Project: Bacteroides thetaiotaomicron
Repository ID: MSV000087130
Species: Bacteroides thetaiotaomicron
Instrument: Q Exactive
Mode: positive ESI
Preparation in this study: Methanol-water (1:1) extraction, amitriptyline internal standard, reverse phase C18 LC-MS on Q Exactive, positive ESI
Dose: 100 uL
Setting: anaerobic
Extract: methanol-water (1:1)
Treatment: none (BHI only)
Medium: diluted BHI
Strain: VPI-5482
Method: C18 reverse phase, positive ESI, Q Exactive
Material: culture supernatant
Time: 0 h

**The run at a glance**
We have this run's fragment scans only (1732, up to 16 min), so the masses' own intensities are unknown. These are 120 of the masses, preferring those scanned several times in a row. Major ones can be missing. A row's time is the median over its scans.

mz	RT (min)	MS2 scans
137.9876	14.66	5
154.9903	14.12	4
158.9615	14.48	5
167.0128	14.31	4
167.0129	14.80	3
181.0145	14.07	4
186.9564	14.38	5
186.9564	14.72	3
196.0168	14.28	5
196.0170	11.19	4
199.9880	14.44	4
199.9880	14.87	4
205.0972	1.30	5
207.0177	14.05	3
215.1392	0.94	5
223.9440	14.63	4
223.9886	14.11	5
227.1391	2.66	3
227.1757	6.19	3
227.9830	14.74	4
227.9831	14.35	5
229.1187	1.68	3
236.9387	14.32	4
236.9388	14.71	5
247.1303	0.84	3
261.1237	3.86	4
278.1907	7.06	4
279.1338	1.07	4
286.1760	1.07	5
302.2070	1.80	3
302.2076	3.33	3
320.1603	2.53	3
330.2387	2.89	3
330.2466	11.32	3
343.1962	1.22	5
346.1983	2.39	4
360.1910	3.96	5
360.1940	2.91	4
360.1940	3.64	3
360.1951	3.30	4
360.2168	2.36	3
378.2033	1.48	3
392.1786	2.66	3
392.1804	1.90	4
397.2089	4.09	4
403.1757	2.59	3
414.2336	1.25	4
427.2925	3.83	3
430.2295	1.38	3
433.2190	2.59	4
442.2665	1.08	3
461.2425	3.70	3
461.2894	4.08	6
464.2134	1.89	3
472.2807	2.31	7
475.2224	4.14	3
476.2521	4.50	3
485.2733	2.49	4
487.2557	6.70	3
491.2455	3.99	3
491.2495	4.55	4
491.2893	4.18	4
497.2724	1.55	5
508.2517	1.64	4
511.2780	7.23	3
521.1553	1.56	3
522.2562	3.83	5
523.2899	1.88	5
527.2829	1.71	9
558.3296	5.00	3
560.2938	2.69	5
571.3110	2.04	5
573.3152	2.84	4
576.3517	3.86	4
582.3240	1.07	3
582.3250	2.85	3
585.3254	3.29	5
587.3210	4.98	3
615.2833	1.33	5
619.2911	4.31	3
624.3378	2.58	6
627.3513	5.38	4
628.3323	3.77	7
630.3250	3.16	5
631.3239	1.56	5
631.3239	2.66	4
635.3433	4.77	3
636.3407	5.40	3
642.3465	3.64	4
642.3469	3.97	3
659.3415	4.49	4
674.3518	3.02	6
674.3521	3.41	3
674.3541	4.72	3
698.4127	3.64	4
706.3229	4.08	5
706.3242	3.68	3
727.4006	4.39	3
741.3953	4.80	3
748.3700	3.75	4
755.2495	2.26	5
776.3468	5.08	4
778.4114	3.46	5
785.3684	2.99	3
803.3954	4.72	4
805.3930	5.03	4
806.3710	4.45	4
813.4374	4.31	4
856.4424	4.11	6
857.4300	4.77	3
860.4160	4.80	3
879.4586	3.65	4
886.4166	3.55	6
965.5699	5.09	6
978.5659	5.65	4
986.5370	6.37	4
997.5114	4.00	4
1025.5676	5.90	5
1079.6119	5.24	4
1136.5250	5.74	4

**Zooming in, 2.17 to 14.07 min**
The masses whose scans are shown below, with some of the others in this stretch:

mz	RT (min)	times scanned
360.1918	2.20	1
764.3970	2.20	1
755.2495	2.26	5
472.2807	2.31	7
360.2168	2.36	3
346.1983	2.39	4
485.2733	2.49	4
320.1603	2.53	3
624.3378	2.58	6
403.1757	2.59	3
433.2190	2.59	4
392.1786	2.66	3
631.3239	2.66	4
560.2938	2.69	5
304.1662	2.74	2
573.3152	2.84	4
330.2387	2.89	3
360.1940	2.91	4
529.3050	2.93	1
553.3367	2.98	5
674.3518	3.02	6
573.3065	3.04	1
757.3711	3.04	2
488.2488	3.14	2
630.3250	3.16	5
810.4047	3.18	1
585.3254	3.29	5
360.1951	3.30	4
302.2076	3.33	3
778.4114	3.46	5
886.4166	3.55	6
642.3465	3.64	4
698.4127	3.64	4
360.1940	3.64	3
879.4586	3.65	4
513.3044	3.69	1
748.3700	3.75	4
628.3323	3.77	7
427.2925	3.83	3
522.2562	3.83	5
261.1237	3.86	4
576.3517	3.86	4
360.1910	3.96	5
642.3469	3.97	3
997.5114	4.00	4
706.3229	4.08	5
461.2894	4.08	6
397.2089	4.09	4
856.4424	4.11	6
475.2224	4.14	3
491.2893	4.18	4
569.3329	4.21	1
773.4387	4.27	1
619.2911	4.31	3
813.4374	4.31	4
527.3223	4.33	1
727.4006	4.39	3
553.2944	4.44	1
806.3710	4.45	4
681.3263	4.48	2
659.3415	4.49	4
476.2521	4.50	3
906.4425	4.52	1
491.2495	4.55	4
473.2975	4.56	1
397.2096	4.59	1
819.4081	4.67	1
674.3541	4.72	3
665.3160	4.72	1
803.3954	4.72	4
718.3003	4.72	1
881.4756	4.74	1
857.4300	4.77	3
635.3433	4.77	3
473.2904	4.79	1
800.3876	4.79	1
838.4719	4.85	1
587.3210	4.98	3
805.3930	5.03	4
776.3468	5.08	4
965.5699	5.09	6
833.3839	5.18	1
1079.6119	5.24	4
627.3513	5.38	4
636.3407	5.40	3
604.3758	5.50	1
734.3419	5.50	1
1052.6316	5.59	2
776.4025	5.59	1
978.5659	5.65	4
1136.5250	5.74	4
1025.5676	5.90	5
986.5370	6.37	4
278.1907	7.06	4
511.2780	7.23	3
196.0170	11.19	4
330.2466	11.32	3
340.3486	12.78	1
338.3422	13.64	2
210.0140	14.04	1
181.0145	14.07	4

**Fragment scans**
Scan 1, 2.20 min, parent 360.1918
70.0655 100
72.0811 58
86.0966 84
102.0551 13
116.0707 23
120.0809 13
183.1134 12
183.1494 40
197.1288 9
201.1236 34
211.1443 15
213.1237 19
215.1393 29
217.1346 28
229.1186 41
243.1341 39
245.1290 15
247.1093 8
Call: Likely Phe-Pro-Pro, NC(Cc1ccccc1)C(=O)N1CCCC1C(=O)N1CCCC1C(=O)O or a close isomer (C19H25N3O4, [M+H]+). A better scan would help confirm this. (p = 0.70).
Annotated peaks:
  247.1093 C13H15N2O3+
  245.1290 C14H17N2O2+
  243.1341 C11H19N2O4+
  229.1186 C10H17N2O4+
  217.1346 C13H17N2O+
  215.1393 C10H19N2O3+
  213.1237 C10H17N2O3+
  211.1443 C11H19N2O2+
  201.1236 C9H17N2O3+
  197.1288 C10H17N2O2+
  183.1494 C10H19N2O+
  183.1134 C9H15N2O2+
  120.0809 C8H10N+
  116.0707 C5H10NO2+
  102.0551 C4H8NO2+
  86.0966 C5H12N+
  72.0811 C4H10N+
  70.0655 C4H8N+

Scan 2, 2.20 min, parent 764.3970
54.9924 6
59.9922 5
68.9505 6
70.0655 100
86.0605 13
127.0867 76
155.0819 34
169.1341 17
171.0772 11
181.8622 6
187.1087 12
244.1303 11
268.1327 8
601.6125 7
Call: Tentative composition C34H54N9O11+. (p = 0.58).
Annotated peaks:
  268.1327 C17H18NO2+
  187.1087 C8H15N2O3+
  171.0772 C7H11N2O3+
  169.1341 C9H17N2O+
  155.0819 C7H11N2O2+
  127.0867 C6H11N2O+
  86.0605 C4H8NO+
  70.0655 C4H8N+

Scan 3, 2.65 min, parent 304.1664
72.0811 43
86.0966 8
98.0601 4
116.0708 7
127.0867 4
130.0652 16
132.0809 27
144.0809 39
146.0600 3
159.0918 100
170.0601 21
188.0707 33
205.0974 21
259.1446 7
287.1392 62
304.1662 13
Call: Likely Val-trp, CC(C)C(N)C(=O)NC(Cc1c[nH]c2ccccc12)C(=O)O or a close isomer (C16H21N3O3, [M+H]+). (p = 0.74).
Annotated peaks:
  304.1662 C16H22N3O3+ precursor
  287.1392 C16H19N2O3+ (loss of NH3)
  259.1446 C15H19N2O2+ (loss of CH3NO)
  205.0974 C11H13N2O2+ (loss of C5H9NO)
  188.0707 C11H10NO2+
  170.0601 C11H8NO+
  159.0918 C10H11N2+
  144.0809 C10H10N+
  132.0809 C9H10N+
  130.0652 C9H8N+
  116.0708 C5H10NO2+
  86.0966 C5H12N+
  72.0811 C4H10N+

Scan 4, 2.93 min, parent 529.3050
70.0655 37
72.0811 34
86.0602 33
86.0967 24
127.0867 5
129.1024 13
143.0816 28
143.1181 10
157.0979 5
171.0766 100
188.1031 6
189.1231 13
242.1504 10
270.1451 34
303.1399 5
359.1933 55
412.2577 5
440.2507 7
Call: Small ions: 171.0766 C7H11N2O3+, 143.1181 C7H15N2O+, 143.0816 C6H11N2O2+, 129.1024 C6H13N2O+, 86.0967 C5H12N+, 86.0602 C4H8NO+, 72.0811 C4H10N+, 70.0655 C4H8N+. Possible markers: 86.0967 (leucine or isoleucine immonium), 70.0655 (proline immonium). No formula scored well. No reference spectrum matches.

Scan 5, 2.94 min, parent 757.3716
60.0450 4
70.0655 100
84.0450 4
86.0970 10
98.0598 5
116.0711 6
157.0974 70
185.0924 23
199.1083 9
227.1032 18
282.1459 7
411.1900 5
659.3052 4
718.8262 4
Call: Likely formula C32H52N8O13 ([M+H]+, ion C32H53N8O13+). (p = 0.75).
Annotated peaks:
  659.3052 C31H43N6O10+
  199.1083 C9H15N2O3+
  185.0924 C8H13N2O3+
  157.0974 C7H13N2O2+
  116.0711 C5H10NO2+
  98.0598 C5H8NO+
  86.0970 C5H12N+
  70.0655 C4H8N+

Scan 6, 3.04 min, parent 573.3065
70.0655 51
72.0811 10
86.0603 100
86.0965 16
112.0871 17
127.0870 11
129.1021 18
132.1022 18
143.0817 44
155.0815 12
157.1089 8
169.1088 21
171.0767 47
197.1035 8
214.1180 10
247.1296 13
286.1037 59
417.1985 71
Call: Small ions: 171.0767 C7H11N2O3+, 143.0817 C6H11N2O2+, 132.1022 C6H14NO2+, 127.0870 C6H11N2O+, 112.0871 C5H10N3+, 86.0965 C5H12N+, 86.0603 C4H8NO+, 72.0811 C4H10N+, 70.0655 C4H8N+. Possible markers: 86.0965 (leucine or isoleucine immonium), 70.0655 (proline immonium). No formula scored well. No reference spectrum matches.

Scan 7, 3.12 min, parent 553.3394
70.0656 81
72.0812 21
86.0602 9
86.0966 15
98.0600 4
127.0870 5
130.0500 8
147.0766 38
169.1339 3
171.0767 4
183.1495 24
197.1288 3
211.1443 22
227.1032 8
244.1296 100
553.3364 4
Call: Small ions: 147.0766 C5H11N2O3+, 130.0500 C5H8NO3+, 127.0870 C6H11N2O+, 86.0966 C5H12N+, 86.0602 C4H8NO+, 72.0812 C4H10N+, 70.0656 C4H8N+. Possible markers: 86.0966 (leucine or isoleucine immonium), 70.0656 (proline immonium). Formula candidates: C31H45N4O5+ 0.09. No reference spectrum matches.

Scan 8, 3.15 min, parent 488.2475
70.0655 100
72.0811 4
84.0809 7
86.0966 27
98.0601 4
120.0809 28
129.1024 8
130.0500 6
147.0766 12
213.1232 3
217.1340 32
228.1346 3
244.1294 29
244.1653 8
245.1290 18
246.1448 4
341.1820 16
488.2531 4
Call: Small ions: 147.0766 C5H11N2O3+, 130.0500 C5H8NO3+, 129.1024 C6H13N2O+, 120.0809 C8H10N+, 86.0966 C5H12N+, 84.0809 C5H10N+, 70.0655 C4H8N+. Possible markers: 120.0809 (phenylalanine immonium), 86.0966 (leucine or isoleucine immonium), 70.0655 (proline immonium). No formula scored well. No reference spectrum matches.

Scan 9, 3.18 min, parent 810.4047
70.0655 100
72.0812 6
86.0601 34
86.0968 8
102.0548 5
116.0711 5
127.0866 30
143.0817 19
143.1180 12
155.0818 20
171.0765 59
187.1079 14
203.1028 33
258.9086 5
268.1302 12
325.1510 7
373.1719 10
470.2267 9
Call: Small ions: 171.0765 C7H11N2O3+, 155.0818 C7H11N2O2+, 143.1180 C7H15N2O+, 143.0817 C6H11N2O2+, 116.0711 C5H10NO2+, 102.0548 C4H8NO2+, 86.0968 C5H12N+, 86.0601 C4H8NO+, 72.0812 C4H10N+, 70.0655 C4H8N+. Possible markers: 70.0655 (proline immonium). No formula scored well. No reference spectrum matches.

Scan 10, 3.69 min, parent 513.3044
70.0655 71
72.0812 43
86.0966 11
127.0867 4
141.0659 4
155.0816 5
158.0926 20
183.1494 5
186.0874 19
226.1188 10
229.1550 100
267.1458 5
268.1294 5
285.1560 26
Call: Tentative composition C23H41N6O7+. (p = 0.59).
Annotated peaks:
  285.1560 C12H21N4O4+
  268.1294 C12H18N3O4+
  267.1458 C12H19N4O3+
  229.1550 C11H21N2O3+
  226.1188 C10H16N3O3+
  186.0874 C7H12N3O3+
  183.1494 C10H19N2O+
  158.0926 C6H12N3O2+
  155.0816 C7H11N2O2+
  141.0659 C6H9N2O2+
  86.0966 C5H12N+
  72.0812 C4H10N+
  70.0655 C4H8N+

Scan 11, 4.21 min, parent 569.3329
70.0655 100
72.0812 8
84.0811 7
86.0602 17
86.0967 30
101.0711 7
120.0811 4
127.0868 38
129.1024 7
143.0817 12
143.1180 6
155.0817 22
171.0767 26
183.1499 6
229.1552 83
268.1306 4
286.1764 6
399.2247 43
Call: Tentative composition C26H45N6O8+. A better scan would help confirm this. (p = 0.66).
Annotated peaks:
  399.2247 C18H31N4O6+
  286.1764 C13H24N3O4+
  229.1552 C11H21N2O3+
  183.1499 C10H19N2O+
  171.0767 C7H11N2O3+
  155.0817 C7H11N2O2+
  143.1180 C7H15N2O+
  143.0817 C6H11N2O2+
  129.1024 C6H13N2O+
  127.0868 C6H11N2O+
  120.0811 C8H10N+
  101.0711 C4H9N2O+
  86.0967 C5H12N+
  86.0602 C4H8NO+
  84.0811 C5H10N+
  72.0812 C4H10N+
  70.0655 C4H8N+

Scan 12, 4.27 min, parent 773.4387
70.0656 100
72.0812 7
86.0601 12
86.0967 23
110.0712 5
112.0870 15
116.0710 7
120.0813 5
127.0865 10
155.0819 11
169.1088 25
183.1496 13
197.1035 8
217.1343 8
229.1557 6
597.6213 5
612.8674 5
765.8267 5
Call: Small ions: 155.0819 C7H11N2O2+, 120.0813 C8H10N+, 116.0710 C5H10NO2+, 112.0870 C5H10N3+, 110.0712 C5H8N3+, 86.0967 C5H12N+, 86.0601 C4H8NO+, 72.0812 C4H10N+, 70.0656 C4H8N+. Possible markers: 86.0967 (leucine or isoleucine immonium), 70.0656 (proline immonium). No formula scored well. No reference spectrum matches.

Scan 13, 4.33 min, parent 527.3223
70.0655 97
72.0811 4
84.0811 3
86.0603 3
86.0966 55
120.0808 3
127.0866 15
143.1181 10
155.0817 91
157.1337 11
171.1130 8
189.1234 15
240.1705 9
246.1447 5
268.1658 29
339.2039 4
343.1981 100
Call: Likely formula C24H42N6O7 ([M+H]+, ion C24H43N6O7+). (p = 0.84).
Annotated peaks:
  343.1981 C15H27N4O5+
  268.1658 C13H22N3O3+
  246.1447 C10H20N3O4+
  240.1705 C12H22N3O2+
  189.1234 C8H17N2O3+
  171.1130 C8H15N2O2+
  157.1337 C8H17N2O+
  155.0817 C7H11N2O2+
  143.1181 C7H15N2O+
  127.0866 C6H11N2O+
  86.0966 C5H12N+
  72.0811 C4H10N+
  70.0655 C4H8N+

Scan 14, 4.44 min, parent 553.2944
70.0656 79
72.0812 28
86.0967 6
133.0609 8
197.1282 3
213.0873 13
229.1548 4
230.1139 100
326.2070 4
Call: Small ions: 86.0967 C5H12N+, 72.0812 C4H10N+, 70.0656 C4H8N+. Possible markers: 70.0656 (proline immonium). Formula candidates: C28H45N2O7S+ 0.11. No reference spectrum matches.

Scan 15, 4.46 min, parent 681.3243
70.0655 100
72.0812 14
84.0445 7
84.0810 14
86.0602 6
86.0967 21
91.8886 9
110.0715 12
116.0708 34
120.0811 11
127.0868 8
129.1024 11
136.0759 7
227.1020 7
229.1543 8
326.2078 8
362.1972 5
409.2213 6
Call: Tentatively CC(NC(=O)C(N)C(C)C)C(=O)N1CCCC1C(=O)NC(Cc1ccccc1)C(=O)N1CCCC1C(=O)NC(CCC(=O)O)C(=O)O or a related isomer (C32H46N6O9, [M+Na]+). (p = 0.67). Class: Carboxylic acids and derivatives. This ion alone may not settle the call.
Annotated peaks:
  229.1543 C11H21N2O3+
  136.0759 C8H10NO+
  129.1024 C6H13N2O+
  127.0868 C6H11N2O+
  120.0811 C8H10N+
  116.0708 C5H10NO2+
  110.0715 C5H8N3+
  86.0967 C5H12N+
  86.0602 C4H8NO+
  84.0810 C5H10N+
  84.0445 C4H6NO+
  72.0812 C4H10N+
  70.0655 C4H8N+

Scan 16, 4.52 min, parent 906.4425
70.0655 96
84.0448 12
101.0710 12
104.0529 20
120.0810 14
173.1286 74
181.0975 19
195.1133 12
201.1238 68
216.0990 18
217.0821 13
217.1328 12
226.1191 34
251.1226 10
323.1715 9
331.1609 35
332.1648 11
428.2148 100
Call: Tentative composition C41H64N9O12S+. A better scan would help confirm this. (p = 0.73).
Annotated peaks:
  201.1238 C9H17N2O3+
  173.1286 C8H17N2O2+
  120.0810 C8H10N+
  104.0529 C4H10NS+
  101.0710 C4H9N2O+
  84.0448 C4H6NO+
  70.0655 C4H8N+
Ranked candidates for C41H63N9O12S [M+H]+:
  CSCCC(NC(=O)C(NC(=O)C(N)C(C)O)C(C)C)C(=O)NC(Cc1ccccc1)C(=O)N1CCCC1C(=O)N1CCCC1C(=O)NC(CCC(N)=O)C(=O)NC(CO)C(=O)O (in silico) (0.11)
  none of these (0.89)

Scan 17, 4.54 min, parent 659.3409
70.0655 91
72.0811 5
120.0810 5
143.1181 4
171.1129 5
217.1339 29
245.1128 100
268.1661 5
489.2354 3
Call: Likely CC(NC(=O)C(N)C(C)C)C(=O)N1CCCC1C(=O)NC(Cc1ccccc1)C(=O)N1CCCC1C(=O)NC(CCC(=O)O)C(=O)O or a close isomer (C32H46N6O9, [M+H]+). (p = 0.74).
Annotated peaks:
  268.1661 C13H22N3O3+
  245.1128 C10H17N2O5+
  217.1339 C13H17N2O+
  171.1129 C8H15N2O2+
  120.0810 C8H10N+
  72.0811 C4H10N+
  70.0655 C4H8N+

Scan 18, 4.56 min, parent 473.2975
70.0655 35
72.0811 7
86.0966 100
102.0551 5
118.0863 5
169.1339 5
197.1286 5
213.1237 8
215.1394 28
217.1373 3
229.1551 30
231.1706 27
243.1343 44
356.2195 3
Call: Likely formula C22H40N4O7 ([M+H]+, ion C22H41N4O7+). (p = 0.71).
Annotated peaks:
  243.1343 C11H19N2O4+
  231.1706 C11H23N2O3+
  229.1551 C11H21N2O3+
  215.1394 C10H19N2O3+
  213.1237 C10H17N2O3+
  197.1286 C10H17N2O2+
  169.1339 C9H17N2O+
  118.0863 C5H12NO2+
  102.0551 C4H8NO2+
  86.0966 C5H12N+
  72.0811 C4H10N+
  70.0655 C4H8N+

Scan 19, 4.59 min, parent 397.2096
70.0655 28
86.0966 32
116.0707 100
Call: Likely formula C18H28N4O6 ([M+H]+, ion C18H29N4O6+). (p = 0.87).
Annotated peaks:
  116.0707 C5H10NO2+
  86.0966 C5H12N+
  70.0655 C4H8N+
Ranked candidates for C18H28N4O6 [M+H]+:
  CC(C)CC(NC(=O)CNC(=O)C1CCC(=O)N1)C(=O)N1CCCC1C(=O)O (in silico) (0.14)
  CCC(C)C(NC(=O)CNC(=O)C1CCC(=O)N1)C(=O)N1CCCC1C(=O)O (in silico) (0.06)
  none of these (0.80)

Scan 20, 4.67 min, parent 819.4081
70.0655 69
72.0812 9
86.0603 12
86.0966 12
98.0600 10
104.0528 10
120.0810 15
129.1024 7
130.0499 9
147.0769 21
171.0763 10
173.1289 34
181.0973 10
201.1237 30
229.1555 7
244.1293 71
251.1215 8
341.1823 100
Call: Likely formula C38H58N8O10S ([M+H]+, ion C38H59N8O10S+). (p = 0.74).
Annotated peaks:
  244.1293 C10H18N3O4+
  229.1555 C11H21N2O3+
  201.1237 C9H17N2O3+
  173.1289 C8H17N2O2+
  171.0763 C7H11N2O3+
  147.0769 C5H11N2O3+
  130.0499 C5H8NO3+
  129.1024 C6H13N2O+
  120.0810 C8H10N+
  104.0528 C4H10NS+
  98.0600 C5H8NO+
  86.0966 C5H12N+
  86.0603 C4H8NO+
  72.0812 C4H10N+
  70.0655 C4H8N+

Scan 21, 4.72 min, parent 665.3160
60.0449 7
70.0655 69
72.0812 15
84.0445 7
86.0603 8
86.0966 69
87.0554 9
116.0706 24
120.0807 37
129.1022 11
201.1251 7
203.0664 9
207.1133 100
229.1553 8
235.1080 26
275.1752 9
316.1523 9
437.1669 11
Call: Likely formula C30H44N6O11 ([M+H]+, ion C30H45N6O11+). (p = 0.77).
Annotated peaks:
  437.1669 C19H25N4O8+
  275.1752 C16H23N2O2+
  235.1080 C12H15N2O3+
  229.1553 C11H21N2O3+
  207.1133 C11H15N2O2+
  203.0664 C7H11N2O5+
  129.1022 C6H13N2O+
  120.0807 C8H10N+
  116.0706 C5H10NO2+
  87.0554 C3H7N2O+
  86.0966 C5H12N+
  86.0603 C4H8NO+
  84.0445 C4H6NO+
  72.0812 C4H10N+
  70.0655 C4H8N+
  60.0449 C2H6NO+

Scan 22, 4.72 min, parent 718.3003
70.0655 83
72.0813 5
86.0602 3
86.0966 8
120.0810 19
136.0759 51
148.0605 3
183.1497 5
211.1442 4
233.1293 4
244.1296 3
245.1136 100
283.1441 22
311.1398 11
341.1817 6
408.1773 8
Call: Small ions: 136.0759 C8H10NO+, 120.0810 C8H10N+, 86.0966 C5H12N+, 70.0655 C4H8N+. Possible markers: 136.0759 (tyrosine immonium), 120.0810 (phenylalanine immonium), 70.0655 (proline immonium). No formula scored well. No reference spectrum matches.

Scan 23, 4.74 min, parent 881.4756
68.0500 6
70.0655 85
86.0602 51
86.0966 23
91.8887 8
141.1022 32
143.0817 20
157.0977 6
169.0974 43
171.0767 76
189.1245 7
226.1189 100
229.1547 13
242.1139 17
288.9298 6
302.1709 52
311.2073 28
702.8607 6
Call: Small ions: 171.0767 C7H11N2O3+, 169.0974 C8H13N2O2+, 143.0817 C6H11N2O2+, 86.0966 C5H12N+, 86.0602 C4H8NO+, 70.0655 C4H8N+, 68.0500 C4H6N+. Possible markers: 86.0966 (leucine or isoleucine immonium), 70.0655 (proline immonium). No formula scored well. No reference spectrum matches.

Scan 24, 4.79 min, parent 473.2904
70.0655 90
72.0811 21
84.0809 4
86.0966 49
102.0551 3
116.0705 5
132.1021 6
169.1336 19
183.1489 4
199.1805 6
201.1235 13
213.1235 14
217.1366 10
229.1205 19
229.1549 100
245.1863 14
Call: Small ions: 132.1021 C6H14NO2+, 116.0705 C5H10NO2+, 86.0966 C5H12N+, 72.0811 C4H10N+, 70.0655 C4H8N+. Possible markers: 86.0966 (leucine or isoleucine immonium), 70.0655 (proline immonium). No formula scored well. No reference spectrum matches.

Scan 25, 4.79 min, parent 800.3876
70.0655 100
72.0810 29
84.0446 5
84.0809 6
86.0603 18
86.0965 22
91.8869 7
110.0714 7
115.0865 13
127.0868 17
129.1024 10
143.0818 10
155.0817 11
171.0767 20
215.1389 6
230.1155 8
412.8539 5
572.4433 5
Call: Small ions: 171.0767 C7H11N2O3+, 155.0817 C7H11N2O2+, 143.0818 C6H11N2O2+, 129.1024 C6H13N2O+, 127.0868 C6H11N2O+, 115.0865 C5H11N2O+, 86.0965 C5H12N+, 86.0603 C4H8NO+, 84.0809 C5H10N+, 84.0446 C4H6NO+, 72.0810 C4H10N+, 70.0655 C4H8N+. Possible markers: 86.0965 (leucine or isoleucine immonium), 70.0655 (proline immonium). No formula scored well. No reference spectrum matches.

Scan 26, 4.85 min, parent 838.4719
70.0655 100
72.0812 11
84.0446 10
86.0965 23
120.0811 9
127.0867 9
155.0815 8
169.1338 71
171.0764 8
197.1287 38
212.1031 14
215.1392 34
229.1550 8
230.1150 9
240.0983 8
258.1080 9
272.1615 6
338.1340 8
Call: Tentatively CC(C)CC(NC(=O)C(NC(=O)C1CCCN1C(=O)C(CCC(=O)O)NC(=O)C(N)CCC(N)=O)C(C)C)C(=O)NCC(=O)N1CCCC1C(=O)NC(C(=O)O)C(C)C or a related isomer (C38H63N9O12, [M+H]+). A better scan would help confirm this. (p = 0.50).
Annotated peaks:
  258.1080 C10H16N3O5+
  229.1550 C11H21N2O3+
  215.1392 C10H19N2O3+
  212.1031 C9H14N3O3+
  197.1287 C10H17N2O2+
  171.0764 C7H11N2O3+
  169.1338 C9H17N2O+
  155.0815 C7H11N2O2+
  127.0867 C6H11N2O+
  120.0811 C8H10N+
  86.0965 C5H12N+
  84.0446 C4H6NO+
  72.0812 C4H10N+
  70.0655 C4H8N+
Ranked candidates for C38H63N9O12 [M+H]+:
  CC(C)CC(NC(=O)C(NC(=O)C1CCCN1C(=O)C(CCC(=O)O)NC(=O)C(N)CCC(N)=O)C(C)C)C(=O)NCC(=O)N1CCCC1C(=O)NC(C(=O)O)C(C)C (0.28)
  none of these (0.72)

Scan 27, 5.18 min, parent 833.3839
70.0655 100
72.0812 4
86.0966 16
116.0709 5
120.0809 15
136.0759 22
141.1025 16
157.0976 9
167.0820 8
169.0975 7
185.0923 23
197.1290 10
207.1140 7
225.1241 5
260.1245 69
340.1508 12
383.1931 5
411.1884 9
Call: Small ions: 169.0975 C8H13N2O2+, 141.1025 C7H13N2O+, 136.0759 C8H10NO+, 120.0809 C8H10N+, 116.0709 C5H10NO2+, 86.0966 C5H12N+, 70.0655 C4H8N+. Possible markers: 136.0759 (tyrosine immonium), 86.0966 (leucine or isoleucine immonium), 70.0655 (proline immonium). No formula scored well. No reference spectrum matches.

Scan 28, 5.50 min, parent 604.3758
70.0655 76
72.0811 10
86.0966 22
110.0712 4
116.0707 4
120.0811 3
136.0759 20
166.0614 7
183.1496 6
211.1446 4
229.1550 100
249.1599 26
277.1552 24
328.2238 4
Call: Small ions: 136.0759 C8H10NO+, 86.0966 C5H12N+, 72.0811 C4H10N+, 70.0655 C4H8N+. Possible markers: 136.0759 (tyrosine immonium), 86.0966 (leucine or isoleucine immonium), 70.0655 (proline immonium). Formula candidates: C36H50N3O5+ 0.12. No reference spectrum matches.

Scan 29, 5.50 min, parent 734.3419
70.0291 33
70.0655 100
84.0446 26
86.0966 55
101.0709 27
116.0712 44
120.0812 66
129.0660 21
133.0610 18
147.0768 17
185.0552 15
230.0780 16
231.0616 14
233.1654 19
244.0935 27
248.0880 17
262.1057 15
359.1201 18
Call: Small ions: 147.0768 C5H11N2O3+, 129.0660 C5H9N2O2+, 120.0812 C8H10N+, 116.0712 C5H10NO2+, 101.0709 C4H9N2O+, 86.0966 C5H12N+, 84.0446 C4H6NO+, 70.0655 C4H8N+, 70.0291 C3H4NO+. Possible markers: 120.0812 (phenylalanine immonium), 86.0966 (leucine or isoleucine immonium), 84.0446 (glutamate or glutamine fragment). No formula scored well. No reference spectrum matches.

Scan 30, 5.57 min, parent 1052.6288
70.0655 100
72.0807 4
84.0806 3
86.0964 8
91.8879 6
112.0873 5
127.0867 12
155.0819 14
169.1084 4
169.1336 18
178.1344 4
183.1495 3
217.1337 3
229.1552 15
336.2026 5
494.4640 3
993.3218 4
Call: Small ions: 155.0819 C7H11N2O2+, 127.0867 C6H11N2O+, 86.0964 C5H12N+, 70.0655 C4H8N+. Possible markers: 70.0655 (proline immonium). No formula scored well. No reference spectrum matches.

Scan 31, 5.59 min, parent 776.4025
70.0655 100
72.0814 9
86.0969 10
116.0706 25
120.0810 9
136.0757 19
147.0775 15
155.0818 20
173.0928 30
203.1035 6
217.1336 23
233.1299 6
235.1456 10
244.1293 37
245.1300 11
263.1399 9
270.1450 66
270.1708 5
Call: Small ions: 155.0818 C7H11N2O2+, 120.0810 C8H10N+, 116.0706 C5H10NO2+, 86.0969 C5H12N+, 72.0814 C4H10N+, 70.0655 C4H8N+. Possible markers: 70.0655 (proline immonium). No formula scored well. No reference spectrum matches.

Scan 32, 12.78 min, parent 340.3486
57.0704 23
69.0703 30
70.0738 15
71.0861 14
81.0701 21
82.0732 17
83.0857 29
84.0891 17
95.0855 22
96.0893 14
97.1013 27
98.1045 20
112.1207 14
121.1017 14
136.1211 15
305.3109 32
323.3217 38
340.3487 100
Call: Precursor loses NH3 to 323.3217, H2O + NH3 to 305.3109. Small ions: 121.1017 C9H13+, 97.1013 C7H13+, 95.0855 C7H11+, 83.0857 C6H11+, 81.0701 C6H9+, 71.0861 C5H11+, 69.0703 C5H9+, 57.0704 C4H9+. No formula scored well. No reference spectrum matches.

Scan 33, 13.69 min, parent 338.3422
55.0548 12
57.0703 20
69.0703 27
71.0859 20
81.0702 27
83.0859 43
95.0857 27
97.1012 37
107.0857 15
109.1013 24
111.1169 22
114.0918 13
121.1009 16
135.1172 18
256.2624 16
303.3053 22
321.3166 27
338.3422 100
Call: Likely formula C22H43NO ([M+H]+, ion C22H44NO+). (p = 0.93).
Annotated peaks:
  338.3422 C22H44NO+ precursor
  321.3166 C22H41O+ (loss of NH3)
  303.3053 C22H39+ (loss of H2O + NH3)
  256.2624 C16H34NO+ (loss of C6H10)
  135.1172 C10H15+
  121.1009 C9H13+
  114.0918 C6H12NO+
  111.1169 C8H15+
  109.1013 C8H13+
  107.0857 C8H11+
  97.1012 C7H13+
  95.0857 C7H11+
  83.0859 C6H11+
  81.0702 C6H9+
  71.0859 C5H11+
  69.0703 C5H9+
  57.0703 C4H9+
  55.0548 C4H7+

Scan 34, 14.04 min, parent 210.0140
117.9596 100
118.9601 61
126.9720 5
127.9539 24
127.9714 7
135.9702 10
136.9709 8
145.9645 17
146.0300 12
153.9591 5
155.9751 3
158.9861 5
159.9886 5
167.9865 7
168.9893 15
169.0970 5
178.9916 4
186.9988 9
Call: Reads as inorganic or metal-containing ion. (p = 0.80)

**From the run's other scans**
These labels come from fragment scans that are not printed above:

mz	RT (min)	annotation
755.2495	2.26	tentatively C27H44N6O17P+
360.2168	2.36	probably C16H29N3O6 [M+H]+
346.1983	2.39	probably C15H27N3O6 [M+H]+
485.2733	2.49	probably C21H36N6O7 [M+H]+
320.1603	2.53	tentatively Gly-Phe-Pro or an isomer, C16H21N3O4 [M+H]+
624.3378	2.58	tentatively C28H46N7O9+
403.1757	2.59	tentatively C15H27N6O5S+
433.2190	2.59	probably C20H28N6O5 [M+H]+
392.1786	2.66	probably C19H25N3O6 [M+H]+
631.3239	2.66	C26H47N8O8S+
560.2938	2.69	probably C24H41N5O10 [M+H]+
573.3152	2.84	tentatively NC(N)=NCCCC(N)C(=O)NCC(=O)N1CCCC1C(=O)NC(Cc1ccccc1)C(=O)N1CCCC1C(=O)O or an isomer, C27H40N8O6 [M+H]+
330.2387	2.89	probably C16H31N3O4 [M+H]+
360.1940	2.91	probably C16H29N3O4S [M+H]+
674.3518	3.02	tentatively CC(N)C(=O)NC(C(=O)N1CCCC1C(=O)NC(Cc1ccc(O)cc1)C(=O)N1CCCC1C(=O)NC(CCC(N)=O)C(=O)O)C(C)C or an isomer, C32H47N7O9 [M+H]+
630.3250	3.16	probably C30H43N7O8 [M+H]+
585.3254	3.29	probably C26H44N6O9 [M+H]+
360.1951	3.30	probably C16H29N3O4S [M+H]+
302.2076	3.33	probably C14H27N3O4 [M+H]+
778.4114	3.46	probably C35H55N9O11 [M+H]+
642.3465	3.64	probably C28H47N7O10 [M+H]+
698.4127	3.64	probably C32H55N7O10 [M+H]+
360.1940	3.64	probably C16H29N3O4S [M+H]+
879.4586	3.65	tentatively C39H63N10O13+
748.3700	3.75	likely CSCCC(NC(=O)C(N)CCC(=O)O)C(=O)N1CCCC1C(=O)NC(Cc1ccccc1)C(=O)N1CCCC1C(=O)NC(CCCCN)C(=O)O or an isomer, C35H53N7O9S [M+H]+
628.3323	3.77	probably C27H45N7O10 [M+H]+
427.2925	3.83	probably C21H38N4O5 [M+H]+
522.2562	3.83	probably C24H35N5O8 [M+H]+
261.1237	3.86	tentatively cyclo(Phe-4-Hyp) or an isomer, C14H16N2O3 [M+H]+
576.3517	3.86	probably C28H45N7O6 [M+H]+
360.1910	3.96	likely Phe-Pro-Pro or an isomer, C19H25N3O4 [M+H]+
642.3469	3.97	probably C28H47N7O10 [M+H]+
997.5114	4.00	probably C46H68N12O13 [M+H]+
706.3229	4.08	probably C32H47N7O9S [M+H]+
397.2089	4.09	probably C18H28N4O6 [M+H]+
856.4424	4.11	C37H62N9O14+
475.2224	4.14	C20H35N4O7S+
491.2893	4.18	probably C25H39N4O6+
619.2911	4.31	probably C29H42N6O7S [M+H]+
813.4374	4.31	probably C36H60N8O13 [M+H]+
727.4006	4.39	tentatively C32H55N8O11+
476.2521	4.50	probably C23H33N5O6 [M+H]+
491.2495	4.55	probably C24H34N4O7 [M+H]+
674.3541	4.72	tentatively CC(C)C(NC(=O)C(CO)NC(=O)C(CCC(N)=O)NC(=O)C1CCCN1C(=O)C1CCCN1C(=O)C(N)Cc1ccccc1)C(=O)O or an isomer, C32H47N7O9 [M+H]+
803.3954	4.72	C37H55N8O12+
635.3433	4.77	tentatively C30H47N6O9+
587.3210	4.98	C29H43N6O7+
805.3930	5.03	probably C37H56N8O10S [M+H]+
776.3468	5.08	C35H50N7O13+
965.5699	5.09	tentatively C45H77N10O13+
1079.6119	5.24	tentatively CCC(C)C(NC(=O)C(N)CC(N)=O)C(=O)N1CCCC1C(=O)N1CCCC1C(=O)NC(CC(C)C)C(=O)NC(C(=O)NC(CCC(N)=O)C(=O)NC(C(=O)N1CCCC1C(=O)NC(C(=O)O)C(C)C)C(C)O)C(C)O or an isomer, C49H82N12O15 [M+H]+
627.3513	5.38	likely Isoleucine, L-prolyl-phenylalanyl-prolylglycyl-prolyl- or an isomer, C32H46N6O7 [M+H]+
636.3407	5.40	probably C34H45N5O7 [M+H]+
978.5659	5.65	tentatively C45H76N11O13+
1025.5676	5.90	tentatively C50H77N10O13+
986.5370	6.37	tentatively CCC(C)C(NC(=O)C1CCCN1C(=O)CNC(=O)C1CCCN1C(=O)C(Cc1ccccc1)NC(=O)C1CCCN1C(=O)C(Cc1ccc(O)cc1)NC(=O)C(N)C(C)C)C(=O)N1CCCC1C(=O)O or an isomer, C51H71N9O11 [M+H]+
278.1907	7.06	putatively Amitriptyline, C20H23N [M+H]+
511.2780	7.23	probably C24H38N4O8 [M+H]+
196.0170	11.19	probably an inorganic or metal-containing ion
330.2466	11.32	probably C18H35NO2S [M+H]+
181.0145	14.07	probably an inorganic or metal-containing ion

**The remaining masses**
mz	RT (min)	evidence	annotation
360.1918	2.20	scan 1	likely Phe-Pro-Pro or an isomer, C19H25N3O4 [M+H]+
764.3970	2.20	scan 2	tentatively C34H54N9O11+
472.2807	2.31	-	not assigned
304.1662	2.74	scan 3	likely Val-trp or an isomer, C16H21N3O3 [M+H]+
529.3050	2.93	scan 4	not assigned
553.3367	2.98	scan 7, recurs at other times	not assigned (perhaps background, or a peak's tail)
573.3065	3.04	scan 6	not assigned
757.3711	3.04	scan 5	probably C32H52N8O13 [M+H]+
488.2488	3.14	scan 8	not assigned
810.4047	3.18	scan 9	not assigned
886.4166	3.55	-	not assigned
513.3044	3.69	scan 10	tentatively C23H41N6O7+
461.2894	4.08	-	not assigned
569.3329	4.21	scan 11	tentatively C26H45N6O8+
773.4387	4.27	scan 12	not assigned
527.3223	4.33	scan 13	probably C24H42N6O7 [M+H]+
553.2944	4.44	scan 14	not assigned
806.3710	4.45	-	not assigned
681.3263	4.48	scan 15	tentatively CC(NC(=O)C(N)C(C)C)C(=O)N1CCCC1C(=O)NC(Cc1ccccc1)C(=O)N1CCCC1C(=O)NC(CCC(=O)O)C(=O)O or an isomer, C32H46N6O9 [M+Na]+
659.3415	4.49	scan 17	likely CC(NC(=O)C(N)C(C)C)C(=O)N1CCCC1C(=O)NC(Cc1ccccc1)C(=O)N1CCCC1C(=O)NC(CCC(=O)O)C(=O)O or an isomer, C32H46N6O9 [M+H]+
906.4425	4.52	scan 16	tentatively C41H64N9O12S+
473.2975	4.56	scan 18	probably C22H40N4O7 [M+H]+
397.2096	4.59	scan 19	probably C18H28N4O6 [M+H]+
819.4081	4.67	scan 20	probably C38H58N8O10S [M+H]+
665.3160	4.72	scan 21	probably C30H44N6O11 [M+H]+
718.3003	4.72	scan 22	not assigned
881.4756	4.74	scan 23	not assigned
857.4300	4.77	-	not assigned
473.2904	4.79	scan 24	not assigned
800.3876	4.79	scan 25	not assigned
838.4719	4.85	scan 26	tentatively CC(C)CC(NC(=O)C(NC(=O)C1CCCN1C(=O)C(CCC(=O)O)NC(=O)C(N)CCC(N)=O)C(C)C)C(=O)NCC(=O)N1CCCC1C(=O)NC(C(=O)O)C(C)C or an isomer, C38H63N9O12 [M+H]+
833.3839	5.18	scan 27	not assigned
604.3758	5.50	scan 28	not assigned
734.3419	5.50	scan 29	not assigned
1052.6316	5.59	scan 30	not assigned
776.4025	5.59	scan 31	not assigned
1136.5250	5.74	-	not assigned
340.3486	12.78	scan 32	not assigned
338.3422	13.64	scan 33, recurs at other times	probably C22H43NO [M+H]+ (perhaps background, or a peak's tail)
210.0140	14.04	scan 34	probably an inorganic or metal-containing ion